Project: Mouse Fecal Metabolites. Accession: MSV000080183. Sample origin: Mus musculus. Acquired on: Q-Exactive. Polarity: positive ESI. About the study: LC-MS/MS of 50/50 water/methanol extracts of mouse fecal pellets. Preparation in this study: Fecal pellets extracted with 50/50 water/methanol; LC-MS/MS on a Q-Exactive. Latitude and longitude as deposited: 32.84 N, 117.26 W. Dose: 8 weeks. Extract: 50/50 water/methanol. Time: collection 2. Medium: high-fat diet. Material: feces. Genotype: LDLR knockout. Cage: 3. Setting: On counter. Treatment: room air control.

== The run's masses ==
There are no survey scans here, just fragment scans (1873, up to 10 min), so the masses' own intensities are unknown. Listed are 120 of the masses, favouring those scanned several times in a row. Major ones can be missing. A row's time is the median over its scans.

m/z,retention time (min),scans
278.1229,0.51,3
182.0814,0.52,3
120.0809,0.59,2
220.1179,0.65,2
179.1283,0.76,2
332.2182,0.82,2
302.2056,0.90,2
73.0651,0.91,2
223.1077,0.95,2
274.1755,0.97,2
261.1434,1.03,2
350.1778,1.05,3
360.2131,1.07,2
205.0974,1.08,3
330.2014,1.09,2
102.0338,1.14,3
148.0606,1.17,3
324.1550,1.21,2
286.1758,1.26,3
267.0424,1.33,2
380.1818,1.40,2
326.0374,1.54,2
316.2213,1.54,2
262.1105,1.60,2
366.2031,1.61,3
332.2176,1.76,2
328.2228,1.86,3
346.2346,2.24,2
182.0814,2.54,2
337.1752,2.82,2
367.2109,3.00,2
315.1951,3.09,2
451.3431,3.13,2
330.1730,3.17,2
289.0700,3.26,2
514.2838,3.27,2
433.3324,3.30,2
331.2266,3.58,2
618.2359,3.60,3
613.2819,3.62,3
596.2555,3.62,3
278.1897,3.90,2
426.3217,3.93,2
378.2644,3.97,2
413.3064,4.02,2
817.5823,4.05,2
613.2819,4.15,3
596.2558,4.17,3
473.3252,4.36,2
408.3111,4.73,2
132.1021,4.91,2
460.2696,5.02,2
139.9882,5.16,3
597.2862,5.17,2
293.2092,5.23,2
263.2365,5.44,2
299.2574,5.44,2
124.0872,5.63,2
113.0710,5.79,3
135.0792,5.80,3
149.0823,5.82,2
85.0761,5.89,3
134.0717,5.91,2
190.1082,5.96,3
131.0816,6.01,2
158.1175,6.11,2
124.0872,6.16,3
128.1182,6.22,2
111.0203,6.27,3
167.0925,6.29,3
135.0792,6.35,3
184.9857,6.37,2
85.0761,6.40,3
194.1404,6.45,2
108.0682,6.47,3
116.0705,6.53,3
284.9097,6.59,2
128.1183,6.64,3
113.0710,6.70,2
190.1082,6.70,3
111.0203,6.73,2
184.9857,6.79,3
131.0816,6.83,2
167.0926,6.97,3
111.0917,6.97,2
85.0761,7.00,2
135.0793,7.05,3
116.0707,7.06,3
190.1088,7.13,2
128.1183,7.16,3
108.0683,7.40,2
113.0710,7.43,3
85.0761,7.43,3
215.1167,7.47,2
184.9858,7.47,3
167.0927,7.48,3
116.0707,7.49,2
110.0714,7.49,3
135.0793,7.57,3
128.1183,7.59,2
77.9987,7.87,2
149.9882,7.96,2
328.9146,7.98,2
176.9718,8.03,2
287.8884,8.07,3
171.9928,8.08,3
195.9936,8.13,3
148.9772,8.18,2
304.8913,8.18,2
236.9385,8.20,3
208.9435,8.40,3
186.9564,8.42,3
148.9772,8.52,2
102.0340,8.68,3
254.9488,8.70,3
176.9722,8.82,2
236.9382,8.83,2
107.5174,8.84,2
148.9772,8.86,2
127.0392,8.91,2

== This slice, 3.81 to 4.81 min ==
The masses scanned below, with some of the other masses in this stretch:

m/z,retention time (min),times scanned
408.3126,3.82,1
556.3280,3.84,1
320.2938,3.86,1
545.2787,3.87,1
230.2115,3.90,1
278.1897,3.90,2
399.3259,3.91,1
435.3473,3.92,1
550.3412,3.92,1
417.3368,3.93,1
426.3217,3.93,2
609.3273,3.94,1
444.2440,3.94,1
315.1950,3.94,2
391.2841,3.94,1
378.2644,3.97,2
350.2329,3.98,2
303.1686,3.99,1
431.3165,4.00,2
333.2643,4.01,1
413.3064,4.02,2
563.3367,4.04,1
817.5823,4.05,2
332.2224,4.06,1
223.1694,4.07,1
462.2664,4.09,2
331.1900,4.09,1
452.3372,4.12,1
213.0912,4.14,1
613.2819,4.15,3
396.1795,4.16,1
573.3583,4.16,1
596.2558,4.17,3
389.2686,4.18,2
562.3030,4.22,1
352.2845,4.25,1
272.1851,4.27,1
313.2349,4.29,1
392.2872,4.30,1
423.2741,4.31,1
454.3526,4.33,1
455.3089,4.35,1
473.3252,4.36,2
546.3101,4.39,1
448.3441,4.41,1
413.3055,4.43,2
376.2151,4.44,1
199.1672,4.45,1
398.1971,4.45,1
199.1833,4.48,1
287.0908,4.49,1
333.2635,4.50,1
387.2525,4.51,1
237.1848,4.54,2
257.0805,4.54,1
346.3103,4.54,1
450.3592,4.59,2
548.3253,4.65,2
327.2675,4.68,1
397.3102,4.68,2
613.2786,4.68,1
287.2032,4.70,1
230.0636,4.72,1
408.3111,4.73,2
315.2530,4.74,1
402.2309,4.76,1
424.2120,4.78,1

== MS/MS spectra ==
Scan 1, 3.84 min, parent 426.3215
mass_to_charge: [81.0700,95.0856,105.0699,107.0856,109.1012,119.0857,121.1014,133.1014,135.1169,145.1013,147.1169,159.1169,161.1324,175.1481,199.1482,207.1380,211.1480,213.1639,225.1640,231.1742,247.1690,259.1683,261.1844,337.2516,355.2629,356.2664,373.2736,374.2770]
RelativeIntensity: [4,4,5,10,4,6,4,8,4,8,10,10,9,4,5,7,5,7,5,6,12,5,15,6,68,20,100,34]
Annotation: [M+NH4]+ of C24H40O5: cholic acid, CC(CCC(=O)O)C1CCC2C3C(O)CC4CC(O)CCC4(C)C3CC(O)C12C, or an isomer much like it. (p = 0.97). Class: Steroids and steroid derivatives.
Annotated peaks:
  81.0700: C6H9+
  95.0856: C7H11+
  105.0699: C8H9+
  107.0856: C8H11+
  109.1012: C8H13+
  119.0857: C9H11+
  121.1014: C9H13+
  133.1014: C10H13+
  135.1169: C10H15+
  145.1013: C11H13+
  147.1169: C11H15+
  159.1169: C12H15+
  161.1324: C12H17+
  175.1481: C13H19+
  199.1482: C15H19+
  207.1380: C13H19O2+
  211.1480: C16H19+
  213.1639: C16H21+
  225.1640: C17H21+
  231.1742: C16H23O+
  337.2516: C24H33O+
  355.2629: C24H35O2+
  373.2736: C24H37O3+ (2 H2O + NH3 lost)
Candidates for C24H40O5 [M+NH4]+, with the chance of each:
  cholic acid, CC(CCC(=O)O)C1CCC2C3C(O)CC4CC(O)CCC4(C)C3CC(O)C12C, p=44%
  Muricholic acid, CC(CCC(=O)O)C1CCC2C3C(O)C(O)C4CC(O)CCC4(C)C3CCC12C, p=10%
  CC(CCC(=O)O)C1C(O)CC2C3C(O)CC4CCCCC4(C)C3CC(O)C21C, p=7%
  CC(CCC(=O)O)C1CC(O)C2C3CCC4CC(O)CCC4(C)C3C(O)CC12C, p=5%
  1,3,12-Trihydroxycholan-24-oic acid, CC(CCC(=O)O)C1CCC2C3CCC4CC(O)CC(O)C4(C)C3CC(O)C12C, p=4%
  other, p=30%

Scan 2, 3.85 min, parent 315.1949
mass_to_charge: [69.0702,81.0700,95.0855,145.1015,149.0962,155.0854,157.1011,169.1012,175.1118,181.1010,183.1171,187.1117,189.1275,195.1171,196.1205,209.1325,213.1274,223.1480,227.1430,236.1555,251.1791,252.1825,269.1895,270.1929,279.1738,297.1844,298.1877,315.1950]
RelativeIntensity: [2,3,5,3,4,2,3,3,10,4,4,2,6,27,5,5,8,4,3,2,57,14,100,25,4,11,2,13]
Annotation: The ion is C20H27O3+. (p = 1.00). Class: Prenol lipids.
Annotated peaks:
  95.0855: C7H11+
  175.1118: C12H15O+
  189.1275: C13H17O+
  195.1171: C15H15+
  209.1325: C16H17+
  213.1274: C15H17O+
  223.1480: C17H19+ (C3H8O3 lost)
  251.1791: C19H23+ (CH2O2 + H2O lost)
  269.1895: C19H25O+ (CH2O2 lost)
  279.1738: C20H23O+ (2 H2O lost)
  297.1844: C20H25O2+ (H2O lost)
  315.1950: precursor

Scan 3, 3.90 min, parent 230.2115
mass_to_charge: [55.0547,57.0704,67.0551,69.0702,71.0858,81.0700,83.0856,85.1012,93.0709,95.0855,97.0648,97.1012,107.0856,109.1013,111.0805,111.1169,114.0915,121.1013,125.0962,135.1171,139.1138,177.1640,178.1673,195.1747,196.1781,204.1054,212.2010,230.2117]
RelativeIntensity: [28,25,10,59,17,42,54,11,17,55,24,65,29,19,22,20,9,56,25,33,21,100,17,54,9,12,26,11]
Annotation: The ion is C13H28NO2+. (p = 0.99). Class: Fatty Acyls.
Annotated peaks:
  55.0547: C4H7+
  57.0704: C4H9+
  67.0551: C5H7+
  69.0702: C5H9+
  71.0858: C5H11+
  81.0700: C6H9+
  83.0856: C6H11+
  85.1012: C6H13+
  93.0709: C7H9+
  95.0855: C7H11+
  97.0648: C6H9O+
  97.1012: C7H13+
  107.0856: C8H11+
  109.1013: C8H13+
  111.0805: C7H11O+
  111.1169: C8H15+
  114.0915: C6H12NO+
  121.1013: C9H13+
  125.0962: C8H13O+
  135.1171: C10H15+
  177.1640: C13H21+ (2 H2O + NH3 lost)
  195.1747: C13H23O+ (H2O + NH3 lost)
  212.2010: C13H26NO+ (H2O lost)
  230.2117: precursor

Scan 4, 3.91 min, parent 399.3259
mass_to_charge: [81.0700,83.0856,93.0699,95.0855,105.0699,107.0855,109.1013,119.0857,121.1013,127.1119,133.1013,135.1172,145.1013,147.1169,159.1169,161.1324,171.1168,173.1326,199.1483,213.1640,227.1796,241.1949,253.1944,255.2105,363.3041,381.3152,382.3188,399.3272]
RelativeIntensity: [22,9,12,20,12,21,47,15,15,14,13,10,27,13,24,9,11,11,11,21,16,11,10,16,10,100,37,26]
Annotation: The ion is C27H43O2+. (p = 1.00). Class: Steroids and steroid derivatives.
Annotated peaks:
  81.0700: C6H9+
  83.0856: C6H11+
  93.0699: C7H9+
  95.0855: C7H11+
  105.0699: C8H9+
  107.0855: C8H11+
  109.1013: C8H13+
  119.0857: C9H11+
  121.1013: C9H13+
  127.1119: C8H15O+
  133.1013: C10H13+
  135.1172: C10H15+
  145.1013: C11H13+
  147.1169: C11H15+
  159.1169: C12H15+
  161.1324: C12H17+
  171.1168: C13H15+
  173.1326: C13H17+
  199.1483: C15H19+
  213.1640: C16H21+
  227.1796: C17H23+
  241.1949: C18H25+
  253.1944: C19H25+
  255.2105: C19H27+
  363.3041: C27H39+ (2 H2O lost)
  381.3152: C27H41O+ (H2O lost)
  399.3272: precursor

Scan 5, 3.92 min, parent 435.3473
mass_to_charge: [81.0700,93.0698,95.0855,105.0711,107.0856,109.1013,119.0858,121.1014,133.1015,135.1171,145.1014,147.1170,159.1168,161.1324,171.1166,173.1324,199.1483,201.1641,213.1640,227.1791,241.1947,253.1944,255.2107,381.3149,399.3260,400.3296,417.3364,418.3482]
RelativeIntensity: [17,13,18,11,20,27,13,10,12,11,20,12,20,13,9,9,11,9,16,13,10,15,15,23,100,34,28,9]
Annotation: [M+H-H2O]+ of C27H48O5; probably Latimerol, CC(CCCC(CO)CO)C1CCC2C3C(O)CC4CC(O)CCC4(C)C3CC(O)C12C or a near isomer. (p = 0.83). Class: Steroids and steroid derivatives.
Annotated peaks:
  81.0700: C6H9+
  93.0698: C7H9+
  95.0855: C7H11+
  107.0856: C8H11+
  109.1013: C8H13+
  119.0858: C9H11+
  121.1014: C9H13+
  133.1015: C10H13+
  135.1171: C10H15+
  145.1014: C11H13+
  147.1170: C11H15+
  159.1168: C12H15+
  161.1324: C12H17+
  171.1166: C13H15+
  173.1324: C13H17+
  199.1483: C15H19+
  201.1641: C15H21+
  213.1640: C16H21+
  227.1791: C17H23+
  381.3149: C27H41O+ (3 H2O lost)
  399.3260: C27H43O2+ (2 H2O lost)
  417.3364: C27H45O3+ (H2O lost)

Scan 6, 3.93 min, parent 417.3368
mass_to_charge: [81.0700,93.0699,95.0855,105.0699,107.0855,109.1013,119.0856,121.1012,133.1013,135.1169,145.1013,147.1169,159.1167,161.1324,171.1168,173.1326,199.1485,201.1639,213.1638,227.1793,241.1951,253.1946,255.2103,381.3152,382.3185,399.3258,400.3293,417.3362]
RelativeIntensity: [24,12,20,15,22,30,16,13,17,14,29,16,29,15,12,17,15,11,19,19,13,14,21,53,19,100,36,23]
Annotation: Appears at about the same time as scan 5, and together they fit one molecule, C27H48O5, as [M+H-H2O]+ there and [M+H-2H2O]+ here. That would make the ion C27H45O3+.
Annotated peaks:
  81.0700: C6H9+
  93.0699: C7H9+
  95.0855: C7H11+
  105.0699: C8H9+
  107.0855: C8H11+
  109.1013: C8H13+
  119.0856: C9H11+
  121.1012: C9H13+
  133.1013: C10H13+
  135.1169: C10H15+
  145.1013: C11H13+
  147.1169: C11H15+
  159.1167: C12H15+
  161.1324: C12H17+
  171.1168: C13H15+
  173.1326: C13H17+
  199.1485: C15H19+
  201.1639: C15H21+
  213.1638: C16H21+
  227.1793: C17H23+
  241.1951: C18H25+
  255.2103: C19H27+
  381.3152: C27H41O+ (2 H2O lost)
  399.3258: C27H43O2+ (H2O lost)
  417.3362: precursor

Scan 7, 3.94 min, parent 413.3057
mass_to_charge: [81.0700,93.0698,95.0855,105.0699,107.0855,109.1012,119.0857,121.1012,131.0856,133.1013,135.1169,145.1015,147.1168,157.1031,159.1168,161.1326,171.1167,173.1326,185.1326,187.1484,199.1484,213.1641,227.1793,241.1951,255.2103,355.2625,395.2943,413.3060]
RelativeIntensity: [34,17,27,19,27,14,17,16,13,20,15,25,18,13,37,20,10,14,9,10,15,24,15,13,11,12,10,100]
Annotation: The ion is C27H41O3+. (p = 1.00). Class: Steroids and steroid derivatives.
Annotated peaks:
  81.0700: C6H9+
  93.0698: C7H9+
  95.0855: C7H11+
  105.0699: C8H9+
  107.0855: C8H11+
  109.1012: C8H13+
  119.0857: C9H11+
  121.1012: C9H13+
  131.0856: C10H11+
  133.1013: C10H13+
  135.1169: C10H15+
  145.1015: C11H13+
  147.1168: C11H15+
  159.1168: C12H15+
  161.1326: C12H17+
  171.1167: C13H15+
  173.1326: C13H17+
  185.1326: C14H17+
  187.1484: C14H19+
  199.1484: C15H19+
  213.1641: C16H21+
  227.1793: C17H23+
  241.1951: C18H25+
  255.2103: C19H27+
  355.2625: C24H35O2+ (C3H6O lost)
  395.2943: C27H39O2+ (H2O lost)
  413.3060: precursor

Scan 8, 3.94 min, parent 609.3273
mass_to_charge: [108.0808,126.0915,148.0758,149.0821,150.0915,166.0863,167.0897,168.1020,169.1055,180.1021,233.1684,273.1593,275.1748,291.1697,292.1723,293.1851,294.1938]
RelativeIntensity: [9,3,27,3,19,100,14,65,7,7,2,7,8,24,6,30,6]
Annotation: The ion is C33H45N4O7+. (p = 0.96). Class: Tetrapyrroles and derivatives.
Annotated peaks:
  108.0808: C7H10N+
  148.0758: C9H10NO+
  150.0915: C9H12NO+
  166.0863: C9H12NO2+
  168.1020: C9H14NO2+
  180.1021: C10H14NO2+
  273.1593: C16H21N2O2+
  275.1748: C16H23N2O2+
  291.1697: C16H23N2O3+
  293.1851: C16H25N2O3+

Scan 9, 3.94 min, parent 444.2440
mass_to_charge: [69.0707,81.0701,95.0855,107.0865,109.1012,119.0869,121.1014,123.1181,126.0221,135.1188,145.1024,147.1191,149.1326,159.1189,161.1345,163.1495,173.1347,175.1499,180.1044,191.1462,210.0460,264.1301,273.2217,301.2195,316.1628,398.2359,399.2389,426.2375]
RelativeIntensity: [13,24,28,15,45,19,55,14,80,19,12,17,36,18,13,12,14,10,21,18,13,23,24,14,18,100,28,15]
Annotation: C22H38NO6S+; most likely C22H37NO6S as [M+H]+. No structure assigned. (p = 0.85). Class: Prenol lipids.
Annotated peaks:
  69.0707: C5H9+
  81.0701: C6H9+
  95.0855: C7H11+
  107.0865: C8H11+
  109.1012: C8H13+
  121.1014: C9H13+
  126.0221: C2H8NO3S+
  149.1326: C11H17+
  180.1044: C7H18NO2S+
  191.1462: C10H23OS+
  273.2217: C19H29O+
  301.2195: C17H33O2S+
  398.2359: C21H36NO4S+ (CH2O2 lost)

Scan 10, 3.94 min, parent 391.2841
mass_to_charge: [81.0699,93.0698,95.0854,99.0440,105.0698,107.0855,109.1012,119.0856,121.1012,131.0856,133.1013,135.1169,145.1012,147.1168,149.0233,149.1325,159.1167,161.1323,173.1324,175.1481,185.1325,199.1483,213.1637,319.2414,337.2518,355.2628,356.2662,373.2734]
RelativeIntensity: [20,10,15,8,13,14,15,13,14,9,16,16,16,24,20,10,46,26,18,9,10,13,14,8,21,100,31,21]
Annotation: C24H39O4+; most likely C24H40O5 as [M+H-H2O]+. No structure assigned. (p = 0.94). Class: Steroids and steroid derivatives.
Annotated peaks:
  81.0699: C6H9+
  93.0698: C7H9+
  95.0854: C7H11+
  99.0440: C5H7O2+
  105.0698: C8H9+
  107.0855: C8H11+
  109.1012: C8H13+
  119.0856: C9H11+
  121.1012: C9H13+
  131.0856: C10H11+
  133.1013: C10H13+
  135.1169: C10H15+
  145.1012: C11H13+
  147.1168: C11H15+
  149.0233: C8H5O3+
  149.1325: C11H17+
  159.1167: C12H15+
  161.1323: C12H17+
  173.1324: C13H17+
  175.1481: C13H19+
  185.1325: C14H17+
  199.1483: C15H19+
  213.1637: C16H21+
  319.2414: C24H31+
  337.2518: C24H33O+ (3 H2O lost)
  355.2628: C24H35O2+ (2 H2O lost)
  373.2734: C24H37O3+ (H2O lost)
Candidates, with the chance of each:
  3alpha,12alpha-Dihydroxy-5beta-chol-8-en-24-oic Acid, CC(CCC(=O)O)C1CCC2C3=C(CC(O)C21C)C1(C)CCC(O)CC1CC3 as [M+H]+, p=16%
  cholic acid, CC(CCC(=O)O)C1CCC2C3C(O)CC4CC(O)CCC4(C)C3CC(O)C12C as [M+H-H2O]+, p=10%
  avicholic acid, CC(CCC(=O)O)C1C(O)CC2C3C(O)CC4CC(O)CCC4(C)C3CCC21C as [M+H-H2O]+, p=3%
  other, p=71%

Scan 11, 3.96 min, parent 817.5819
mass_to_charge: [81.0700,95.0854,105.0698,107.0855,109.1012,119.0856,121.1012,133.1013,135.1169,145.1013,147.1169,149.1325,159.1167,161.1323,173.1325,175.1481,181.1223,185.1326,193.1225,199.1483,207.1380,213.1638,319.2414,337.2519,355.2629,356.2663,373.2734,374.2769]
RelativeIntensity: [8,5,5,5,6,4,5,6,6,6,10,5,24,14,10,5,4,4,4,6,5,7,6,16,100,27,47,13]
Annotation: The ion is C48H81O10+. (p = 1.00). Class: Steroids and steroid derivatives.
Annotated peaks:
  81.0700: C6H9+
  95.0854: C7H11+
  105.0698: C8H9+
  107.0855: C8H11+
  109.1012: C8H13+
  119.0856: C9H11+
  121.1012: C9H13+
  133.1013: C10H13+
  135.1169: C10H15+
  145.1013: C11H13+
  147.1169: C11H15+
  149.1325: C11H17+
  159.1167: C12H15+
  161.1323: C12H17+
  173.1325: C13H17+
  175.1481: C13H19+
  181.1223: C11H17O2+
  185.1326: C14H17+
  193.1225: C12H17O2+
  199.1483: C15H19+
  207.1380: C13H19O2+
  213.1638: C16H21+
  319.2414: C24H31+
  337.2519: C24H33O+
  355.2629: C24H35O2+
  373.2734: C24H37O3+

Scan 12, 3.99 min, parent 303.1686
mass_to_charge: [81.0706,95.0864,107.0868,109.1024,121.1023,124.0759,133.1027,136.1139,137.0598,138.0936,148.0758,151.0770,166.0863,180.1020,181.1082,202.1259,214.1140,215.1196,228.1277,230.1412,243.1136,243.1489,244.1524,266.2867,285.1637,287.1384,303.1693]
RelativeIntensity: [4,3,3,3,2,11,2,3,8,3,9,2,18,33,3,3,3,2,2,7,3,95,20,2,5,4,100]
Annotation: C17H23N2O3+; most likely C17H22N2O3 as [M+H]+. No structure assigned. (p = 0.98). Class: Tetrapyrroles and derivatives.
Annotated peaks:
  124.0759: C7H10NO+
  137.0598: C8H9O2+
  148.0758: C9H10NO+
  166.0863: C9H12NO2+
  180.1020: C10H14NO2+
  243.1489: C15H19N2O+ (C2H4O2 lost)
  287.1384: C16H19N2O3+ (CH4 lost)
  303.1693: precursor
Candidates for C17H22N2O3 [M+H]+, with the chance of each:
  CCC1=C(C)C(=O)NC1=Cc1[nH]c(C)c(CCC(=O)O)c1C, p=16%
  other, p=84%

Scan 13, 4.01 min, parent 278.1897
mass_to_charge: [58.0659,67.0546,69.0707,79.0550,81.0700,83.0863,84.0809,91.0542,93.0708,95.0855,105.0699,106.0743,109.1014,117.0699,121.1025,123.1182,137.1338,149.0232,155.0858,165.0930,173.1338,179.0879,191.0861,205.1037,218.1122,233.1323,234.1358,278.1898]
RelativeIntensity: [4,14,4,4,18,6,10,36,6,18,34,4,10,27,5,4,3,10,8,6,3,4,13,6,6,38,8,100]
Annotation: The ion is C20H24N+. (p = 1.00). Class: Dibenzocycloheptenes.
Annotated peaks:
  58.0659: C3H8N+
  67.0546: C5H7+
  69.0707: C5H9+
  79.0550: C6H7+
  81.0700: C6H9+
  83.0863: C6H11+
  84.0809: C5H10N+
  91.0542: C7H7+
  93.0708: C7H9+
  95.0855: C7H11+
  105.0699: C8H9+
  109.1014: C8H13+
  117.0699: C9H9+
  155.0858: C12H11+
  173.1338: C13H17+
  191.0861: C15H11+ (C5H13N lost)
  233.1323: C18H17+ (C2H7N lost)
  278.1898: precursor

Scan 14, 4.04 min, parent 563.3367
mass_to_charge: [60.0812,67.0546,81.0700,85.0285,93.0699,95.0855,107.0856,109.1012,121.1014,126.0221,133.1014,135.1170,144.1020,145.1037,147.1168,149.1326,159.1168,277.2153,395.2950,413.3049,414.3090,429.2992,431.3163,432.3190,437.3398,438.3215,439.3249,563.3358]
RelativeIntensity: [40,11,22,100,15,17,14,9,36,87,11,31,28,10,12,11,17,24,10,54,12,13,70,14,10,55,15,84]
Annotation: C27H51N2O8S+; most likely C27H50N2O8S as [M+H]+. No structure assigned. (p = 0.93).
Annotated peaks:
  60.0812: C3H10N+
  67.0546: C5H7+
  81.0700: C6H9+
  85.0285: C4H5O2+
  93.0699: C7H9+
  95.0855: C7H11+
  107.0856: C8H11+
  109.1012: C8H13+
  121.1014: C9H13+
  126.0221: C2H8NO3S+
  133.1014: C10H13+
  135.1170: C10H15+
  144.1020: C7H14NO2+
  147.1168: C11H15+
  149.1326: C11H17+
  159.1168: C12H15+
  277.2153: C18H29O2+
  395.2950: C19H43N2O4S+
  438.3215: C25H44NO5+
  563.3358: precursor
Candidates for C27H50N2O8S [M+H]+, with the chance of each:
  C[N+](C)(C)CC(CC(=O)[O-])OC(=O)CCCCCCCC=CCCCCCCCC(=O)NCCS(=O)(=O)O (in silico), p=19%
  other, p=81%

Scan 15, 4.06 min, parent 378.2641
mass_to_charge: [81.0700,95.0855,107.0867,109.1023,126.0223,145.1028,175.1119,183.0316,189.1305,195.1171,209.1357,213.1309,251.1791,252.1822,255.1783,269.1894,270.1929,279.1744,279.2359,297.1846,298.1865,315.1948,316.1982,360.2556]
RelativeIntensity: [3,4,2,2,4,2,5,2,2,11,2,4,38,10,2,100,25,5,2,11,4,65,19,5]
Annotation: The ion is C22H36NO4+. (p = 0.99). Class: Prenol lipids.
Annotated peaks:
  175.1119: C12H15O+
  195.1171: C15H15+
  251.1791: C19H23+
  269.1894: C19H25O+
  279.1744: C20H23O+
  297.1846: C20H25O2+
  315.1948: C20H27O3+
  360.2556: C22H34NO3+ (H2O lost)

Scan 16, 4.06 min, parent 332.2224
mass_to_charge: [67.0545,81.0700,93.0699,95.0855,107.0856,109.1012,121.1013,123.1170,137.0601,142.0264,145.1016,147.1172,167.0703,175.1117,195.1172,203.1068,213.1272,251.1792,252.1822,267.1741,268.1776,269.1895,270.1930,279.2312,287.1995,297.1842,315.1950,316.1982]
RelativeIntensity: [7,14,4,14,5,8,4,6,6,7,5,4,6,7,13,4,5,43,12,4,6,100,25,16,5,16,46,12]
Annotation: C20H30NO3+; most likely C20H26O3 as [M+NH4]+. No structure assigned. (p = 0.92).
Annotated peaks:
  67.0545: C5H7+
  81.0700: C6H9+
  93.0699: C7H9+
  95.0855: C7H11+
  107.0856: C8H11+
  109.1012: C8H13+
  121.1013: C9H13+
  123.1170: C9H15+
  137.0601: C8H9O2+
  145.1016: C11H13+
  147.1172: C11H15+
  167.0703: C9H11O3+
  175.1117: C12H15O+
  203.1068: C13H15O2+
  213.1272: C15H17O+
  251.1792: C19H23+
  267.1741: C19H23O+
  269.1895: C19H25O+ (CH5NO2 lost)
  287.1995: C19H27O2+ (CH3NO lost)
  297.1842: C20H25O2+ (H2O + NH3 lost)
  315.1950: C20H27O3+ (NH3 lost)

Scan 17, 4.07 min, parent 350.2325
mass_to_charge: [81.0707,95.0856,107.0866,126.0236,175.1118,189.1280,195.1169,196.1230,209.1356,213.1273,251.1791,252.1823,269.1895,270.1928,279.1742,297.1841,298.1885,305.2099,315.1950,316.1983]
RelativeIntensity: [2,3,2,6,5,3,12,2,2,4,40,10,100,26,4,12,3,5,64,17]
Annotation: [M+NH4]+ of C20H28O4; a weak lead is CC(C)(O)c1ccc2c(c1)C(O)CC1C(C)(C(=O)O)CCCC21C or something close to it. (p = 0.65).
Annotated peaks:
  175.1118: C12H15O+
  251.1791: C19H23+
  269.1895: C19H25O+
  279.1742: C20H23O+
  297.1841: C20H25O2+ (2 H2O + NH3 lost)
  305.2099: C19H29O3+ (CH3NO lost)
  315.1950: C20H27O3+ (H2O + NH3 lost)
Candidates for C20H28O4 [M+NH4]+, with the chance of each:
  CC(C)(O)c1ccc2c(c1)C(O)CC1C(C)(C(=O)O)CCCC21C, p=28%
  CC(CO)c1ccc2c(c1)C(O)CC1C(C)(C(=O)O)CCCC21C, p=12%
  1beta,7beta-Dihydroxydehydroabietic acid, CC(C)c1ccc2c(c1)C(O)CC1C(C)(C(=O)O)CCC(O)C21C, p=5%
  CC(C)(O)c1ccc2c(c1)CCC1C(C)(C(=O)O)CCC(O)C21C, p=3%
  CC(O)(CO)c1ccc2c(c1)CCC1C(C)(C(=O)O)CCCC21C, p=3%
  other, p=49%

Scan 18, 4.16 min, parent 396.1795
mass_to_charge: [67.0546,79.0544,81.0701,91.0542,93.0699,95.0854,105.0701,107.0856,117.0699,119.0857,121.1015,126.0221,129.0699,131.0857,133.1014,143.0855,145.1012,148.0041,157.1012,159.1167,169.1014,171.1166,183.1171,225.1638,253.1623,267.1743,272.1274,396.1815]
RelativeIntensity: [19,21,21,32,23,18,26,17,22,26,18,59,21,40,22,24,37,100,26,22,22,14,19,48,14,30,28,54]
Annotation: Low-mass fragments fit 171.1166 C13H15+, 169.1014 C13H13+, 159.1167 C12H15+, 157.1012 C12H13+, 145.1012 C11H13+, 143.0855 C11H11+, 133.1014 C10H13+, 131.0857 C10H11+, 129.0699 C10H9+, 121.1015 C9H13+, 119.0857 C9H11+, 117.0699 C9H9+, 107.0856 C8H11+, 105.0701 C8H9+, 95.0854 C7H11+, 93.0699 C7H9+, 91.0542 C7H7+, 81.0701 C6H9+, 79.0544 C6H7+, 67.0546 C5H7+. Possible markers: 91.0542 (benzyl or tropylium).

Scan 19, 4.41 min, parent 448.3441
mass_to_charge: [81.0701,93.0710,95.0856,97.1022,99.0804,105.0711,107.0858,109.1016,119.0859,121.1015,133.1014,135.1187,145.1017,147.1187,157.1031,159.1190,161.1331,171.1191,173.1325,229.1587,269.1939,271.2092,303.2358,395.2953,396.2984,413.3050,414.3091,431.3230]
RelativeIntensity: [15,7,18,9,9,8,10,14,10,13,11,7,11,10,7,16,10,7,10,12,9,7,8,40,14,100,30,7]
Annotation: [M+NH4]+ of C27H42O4; a weak lead is CC(CCCC(C)C1CCC2C3C(O)CC4=CC(=O)CCC4(C)C3CCC12C)C(=O)O or something close to it. (p = 0.58). Class: Steroids and steroid derivatives.
Annotated peaks:
  81.0701: C6H9+
  93.0710: C7H9+
  95.0856: C7H11+
  97.1022: C7H13+
  99.0804: C6H11O+
  107.0858: C8H11+
  109.1016: C8H13+
  119.0859: C9H11+
  121.1015: C9H13+
  133.1014: C10H13+
  145.1017: C11H13+
  161.1331: C12H17+
  173.1325: C13H17+
  229.1587: C16H21O+
  395.2953: C27H39O2+ (2 H2O + NH3 lost)
  413.3050: C27H41O3+ (H2O + NH3 lost)
Candidates for C27H42O4 [M+NH4]+, with the chance of each:
  CC(CCCC(C)C1CCC2C3C(O)CC4=CC(=O)CCC4(C)C3CCC12C)C(=O)O, p=28%
  other, p=72%

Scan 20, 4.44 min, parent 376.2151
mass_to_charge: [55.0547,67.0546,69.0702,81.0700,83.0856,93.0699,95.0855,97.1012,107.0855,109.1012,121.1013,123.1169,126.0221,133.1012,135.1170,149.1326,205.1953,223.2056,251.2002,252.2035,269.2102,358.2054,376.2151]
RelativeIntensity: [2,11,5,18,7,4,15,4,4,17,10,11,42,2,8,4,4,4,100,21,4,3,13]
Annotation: Tentatively the lipid FA 16:2;O amide of taurine (C18H33NO5S, [M+H]+). (p = 0.63).
Annotated peaks:
  67.0546: C5H7+
  69.0702: C5H9+
  81.0700: C6H9+
  83.0856: C6H11+
  95.0855: C7H11+
  97.1012: C7H13+
  109.1012: C8H13+
  121.1013: C9H13+
  123.1169: C9H15+
  126.0221: C2H8NO3S+
  135.1170: C10H15+
  149.1326: C11H17+
  251.2002: C16H27O2+
  376.2151: precursor

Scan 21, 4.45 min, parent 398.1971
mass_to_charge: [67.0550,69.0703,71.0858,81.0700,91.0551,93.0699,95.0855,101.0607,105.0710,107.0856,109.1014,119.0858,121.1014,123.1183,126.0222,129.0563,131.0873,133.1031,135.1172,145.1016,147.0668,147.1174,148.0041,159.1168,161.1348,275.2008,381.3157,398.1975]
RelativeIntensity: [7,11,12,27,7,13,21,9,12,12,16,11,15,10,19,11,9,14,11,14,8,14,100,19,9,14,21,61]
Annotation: Elutes with scan 20, and together they fit one molecule, C18H33NO5S, as [M+H]+ there and [M+Na]+ here. Without that clue: Low-mass fragments fit 159.1168 C12H15+, 147.1174 C11H15+, 145.1016 C11H13+, 135.1172 C10H15+, 121.1014 C9H13+, 119.0858 C9H11+, 109.1014 C8H13+, 107.0856 C8H11+, 105.0710 C8H9+, 101.0607 C5H9O2+, 95.0855 C7H11+, 93.0699 C7H9+, 91.0551 C7H7+, 81.0700 C6H9+, 71.0858 C5H11+, 69.0703 C5H9+, 67.0550 C5H7+.

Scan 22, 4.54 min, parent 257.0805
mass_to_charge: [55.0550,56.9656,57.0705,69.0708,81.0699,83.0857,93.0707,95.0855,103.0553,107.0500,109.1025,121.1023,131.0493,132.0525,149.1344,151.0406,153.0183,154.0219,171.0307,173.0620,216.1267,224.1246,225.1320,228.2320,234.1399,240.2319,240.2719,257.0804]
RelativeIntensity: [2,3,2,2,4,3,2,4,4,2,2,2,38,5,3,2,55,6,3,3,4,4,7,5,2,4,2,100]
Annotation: [M+H]+ of C15H12O4; a weak lead is Pinocembrin, O=C1CC(c2ccccc2)Oc2cc(O)cc(O)c21 or something close to it. This scan alone may not settle the call. (p = 0.55).
Annotated peaks:
  103.0553: C8H7+
  131.0493: C9H7O+
  153.0183: C7H5O4+
  257.0804: precursor
Candidates for C15H12O4 [M+H]+, with the chance of each:
  Pinocembrin, O=C1CC(c2ccccc2)Oc2cc(O)cc(O)c21, p=29%
  Pinocembrin chalcone, O=C(C=Cc1ccccc1)c1c(O)cc(O)cc1O, p=11%
  other, p=60%

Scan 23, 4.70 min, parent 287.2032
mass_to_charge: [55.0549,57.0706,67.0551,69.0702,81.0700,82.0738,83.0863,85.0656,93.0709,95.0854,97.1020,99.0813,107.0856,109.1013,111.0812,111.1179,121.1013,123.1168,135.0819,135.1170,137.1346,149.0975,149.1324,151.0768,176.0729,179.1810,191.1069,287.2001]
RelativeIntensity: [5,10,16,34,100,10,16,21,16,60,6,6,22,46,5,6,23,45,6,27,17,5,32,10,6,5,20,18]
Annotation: Low-mass fragments fit 123.1168 C9H15+, 111.1179 C8H15+, 109.1013 C8H13+, 99.0813 C6H11O+, 97.1020 C7H13+, 95.0854 C7H11+, 93.0709 C7H9+, 85.0656 C5H9O+, 83.0863 C6H11+, 81.0700 C6H9+, 69.0702 C5H9+, 67.0551 C5H7+, 57.0706 C4H9+. Tentative formulas, best first: C16H31O2S+, score 0.24.

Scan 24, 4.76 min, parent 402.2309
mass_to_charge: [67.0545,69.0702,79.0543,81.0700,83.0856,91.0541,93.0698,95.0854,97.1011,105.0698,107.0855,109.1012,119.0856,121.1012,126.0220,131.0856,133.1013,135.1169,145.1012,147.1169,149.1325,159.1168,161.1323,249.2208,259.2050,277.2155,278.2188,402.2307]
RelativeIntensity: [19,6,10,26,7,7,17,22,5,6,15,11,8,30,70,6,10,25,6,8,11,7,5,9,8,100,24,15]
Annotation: Tentatively the lipid FA 18:3;O amide of taurine (C20H35NO5S, [M+H]+). (p = 0.62).
Annotated peaks:
  67.0545: C5H7+
  69.0702: C5H9+
  79.0543: C6H7+
  81.0700: C6H9+
  83.0856: C6H11+
  91.0541: C7H7+
  93.0698: C7H9+
  95.0854: C7H11+
  97.1011: C7H13+
  105.0698: C8H9+
  107.0855: C8H11+
  109.1012: C8H13+
  119.0856: C9H11+
  121.1012: C9H13+
  126.0220: C2H8NO3S+
  131.0856: C10H11+
  133.1013: C10H13+
  135.1169: C10H15+
  145.1012: C11H13+
  147.1169: C11H15+
  149.1325: C11H17+
  159.1168: C12H15+
  161.1323: C12H17+
  249.2208: C17H29O+
  259.2050: C18H27O+
  277.2155: C18H29O2+
  402.2307: precursor

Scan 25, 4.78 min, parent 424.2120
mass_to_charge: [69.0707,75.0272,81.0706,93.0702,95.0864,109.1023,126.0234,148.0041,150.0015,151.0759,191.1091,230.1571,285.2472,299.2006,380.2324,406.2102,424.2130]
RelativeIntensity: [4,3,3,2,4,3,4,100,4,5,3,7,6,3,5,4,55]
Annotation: Elutes with scan 24, and the two masses fit one molecule, C20H35NO5S, as [M+H]+ there and [M+Na]+ here. That would make the ion C20H35NNaO5S+.
Annotated peaks:
  151.0759: C9H11O2+
  230.1571: C12H24NOS+
  424.2130: precursor

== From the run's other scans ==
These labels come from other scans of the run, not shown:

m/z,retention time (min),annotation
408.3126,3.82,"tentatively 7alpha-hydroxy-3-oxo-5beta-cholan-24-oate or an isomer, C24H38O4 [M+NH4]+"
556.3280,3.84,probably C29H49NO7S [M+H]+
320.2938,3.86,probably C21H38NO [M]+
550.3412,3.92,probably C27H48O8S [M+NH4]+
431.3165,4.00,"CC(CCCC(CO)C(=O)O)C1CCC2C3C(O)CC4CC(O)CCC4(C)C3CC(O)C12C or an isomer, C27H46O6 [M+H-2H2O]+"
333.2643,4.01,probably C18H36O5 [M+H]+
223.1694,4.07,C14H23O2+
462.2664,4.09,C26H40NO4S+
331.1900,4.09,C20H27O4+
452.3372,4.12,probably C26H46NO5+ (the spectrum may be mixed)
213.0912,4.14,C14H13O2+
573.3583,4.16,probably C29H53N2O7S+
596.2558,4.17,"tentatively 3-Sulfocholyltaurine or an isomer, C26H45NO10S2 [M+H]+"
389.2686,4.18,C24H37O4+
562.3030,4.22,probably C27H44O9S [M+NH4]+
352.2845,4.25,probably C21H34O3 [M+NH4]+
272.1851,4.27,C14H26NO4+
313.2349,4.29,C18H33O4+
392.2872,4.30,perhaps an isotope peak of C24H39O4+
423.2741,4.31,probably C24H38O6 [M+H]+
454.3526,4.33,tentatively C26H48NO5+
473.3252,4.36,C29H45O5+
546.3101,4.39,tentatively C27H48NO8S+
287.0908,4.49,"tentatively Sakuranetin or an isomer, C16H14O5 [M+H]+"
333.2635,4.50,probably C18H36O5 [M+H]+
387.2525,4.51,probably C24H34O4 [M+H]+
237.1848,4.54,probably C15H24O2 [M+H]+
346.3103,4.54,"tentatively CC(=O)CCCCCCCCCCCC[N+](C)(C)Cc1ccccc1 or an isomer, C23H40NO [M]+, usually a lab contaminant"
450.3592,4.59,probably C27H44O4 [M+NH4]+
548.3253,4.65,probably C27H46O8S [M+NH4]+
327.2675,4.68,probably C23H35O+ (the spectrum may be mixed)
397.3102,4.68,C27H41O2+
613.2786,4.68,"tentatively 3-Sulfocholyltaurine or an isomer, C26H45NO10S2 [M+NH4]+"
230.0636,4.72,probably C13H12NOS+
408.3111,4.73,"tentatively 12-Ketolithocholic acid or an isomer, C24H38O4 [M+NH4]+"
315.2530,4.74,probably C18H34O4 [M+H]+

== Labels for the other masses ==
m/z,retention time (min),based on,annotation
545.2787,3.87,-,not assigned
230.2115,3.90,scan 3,C13H28NO2+
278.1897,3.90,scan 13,C20H24N+
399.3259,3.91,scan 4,C27H43O2+
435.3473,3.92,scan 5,"likely Latimerol or an isomer, C27H48O5 [M+H-H2O]+"
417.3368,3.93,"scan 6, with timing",probably [M+H-2H2O]+ of the molecule that gives 435.3473 (likely Latimerol or an isomer)
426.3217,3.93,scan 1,"cholic acid or an isomer, C24H40O5 [M+NH4]+"
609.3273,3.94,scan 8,C33H45N4O7+
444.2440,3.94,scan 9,probably C22H37NO6S [M+H]+
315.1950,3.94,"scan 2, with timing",probably [M+H-H2O]+ of the molecule that gives 350.2329 (C20H28O4)
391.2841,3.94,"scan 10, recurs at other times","probably C24H40O5 [M+H-H2O]+ (perhaps background, or a peak's tail)"
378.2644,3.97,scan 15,C22H36NO4+
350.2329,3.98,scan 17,"tentatively CC(C)(O)c1ccc2c(c1)C(O)CC1C(C)(C(=O)O)CCCC21C or an isomer, C20H28O4 [M+NH4]+"
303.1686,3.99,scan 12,probably C17H22N2O3 [M+H]+
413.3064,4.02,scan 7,C27H41O3+
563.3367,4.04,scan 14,probably C27H50N2O8S [M+H]+
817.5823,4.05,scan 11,C48H81O10+
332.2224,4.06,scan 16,probably C20H26O3 [M+NH4]+
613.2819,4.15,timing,probably [M+NH4]+ of the molecule that gives 596.2558 (tentatively 3-Sulfocholyltaurine or an isomer)
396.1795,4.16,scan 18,not assigned
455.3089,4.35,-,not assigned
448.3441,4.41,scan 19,"tentatively CC(CCCC(C)C1CCC2C3C(O)CC4=CC(=O)CCC4(C)C3CCC12C)C(=O)O or an isomer, C27H42O4 [M+NH4]+"
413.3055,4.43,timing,probably [M+H-H2O]+ of the molecule that gives 448.3441 (C27H42O4)
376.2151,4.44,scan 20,"tentatively FA 16:2;O amide of taurine, C18H33NO5S [M+H]+"
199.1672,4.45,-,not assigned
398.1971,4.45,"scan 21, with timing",probably [M+Na]+ of the molecule that gives 376.2151 (tentatively FA 16:2;O amide of taurine)
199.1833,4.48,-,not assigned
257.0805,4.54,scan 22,"tentatively Pinocembrin or an isomer, C15H12O4 [M+H]+"
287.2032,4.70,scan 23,not assigned
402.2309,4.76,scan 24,"tentatively FA 18:3;O amide of taurine, C20H35NO5S [M+H]+"
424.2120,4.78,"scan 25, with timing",probably [M+Na]+ of the molecule that gives 402.2309 (tentatively FA 18:3;O amide of taurine)

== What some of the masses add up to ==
- At 3.92 min, 2 masses probably come from one molecule, likely Latimerol or an isomer (C27H48O5): 435.3473 [M+H-H2O]+ and 417.3368 [M+H-2H2O]+.
- At 3.98 min, 2 masses probably come from one molecule, tentatively CC(C)(O)c1ccc2c(c1)C(O)CC1C(C)(C(=O)O)CCCC21C or an isomer (C20H28O4): 350.2329 [M+NH4]+ and 315.1950 [M+H-H2O]+.
- At 4.17 min, 2 masses probably come from one molecule, tentatively 3-Sulfocholyltaurine or an isomer (C26H45NO10S2): 596.2558 [M+H]+ and 613.2819 [M+NH4]+.
- At 4.41 min, 2 masses probably come from one molecule, tentatively CC(CCCC(C)C1CCC2C3C(O)CC4=CC(=O)CCC4(C)C3CCC12C)C(=O)O or an isomer (C27H42O4): 448.3441 [M+NH4]+ and 413.3055 [M+H-H2O]+.
- At 4.44 min, 2 masses probably come from one molecule, tentatively FA 16:2;O amide of taurine (C18H33NO5S): 376.2151 [M+H]+ and 398.1971 [M+Na]+.
- At 4.76 min, 2 masses probably come from one molecule, tentatively FA 18:3;O amide of taurine (C20H35NO5S): 402.2309 [M+H]+ and 424.2120 [M+Na]+.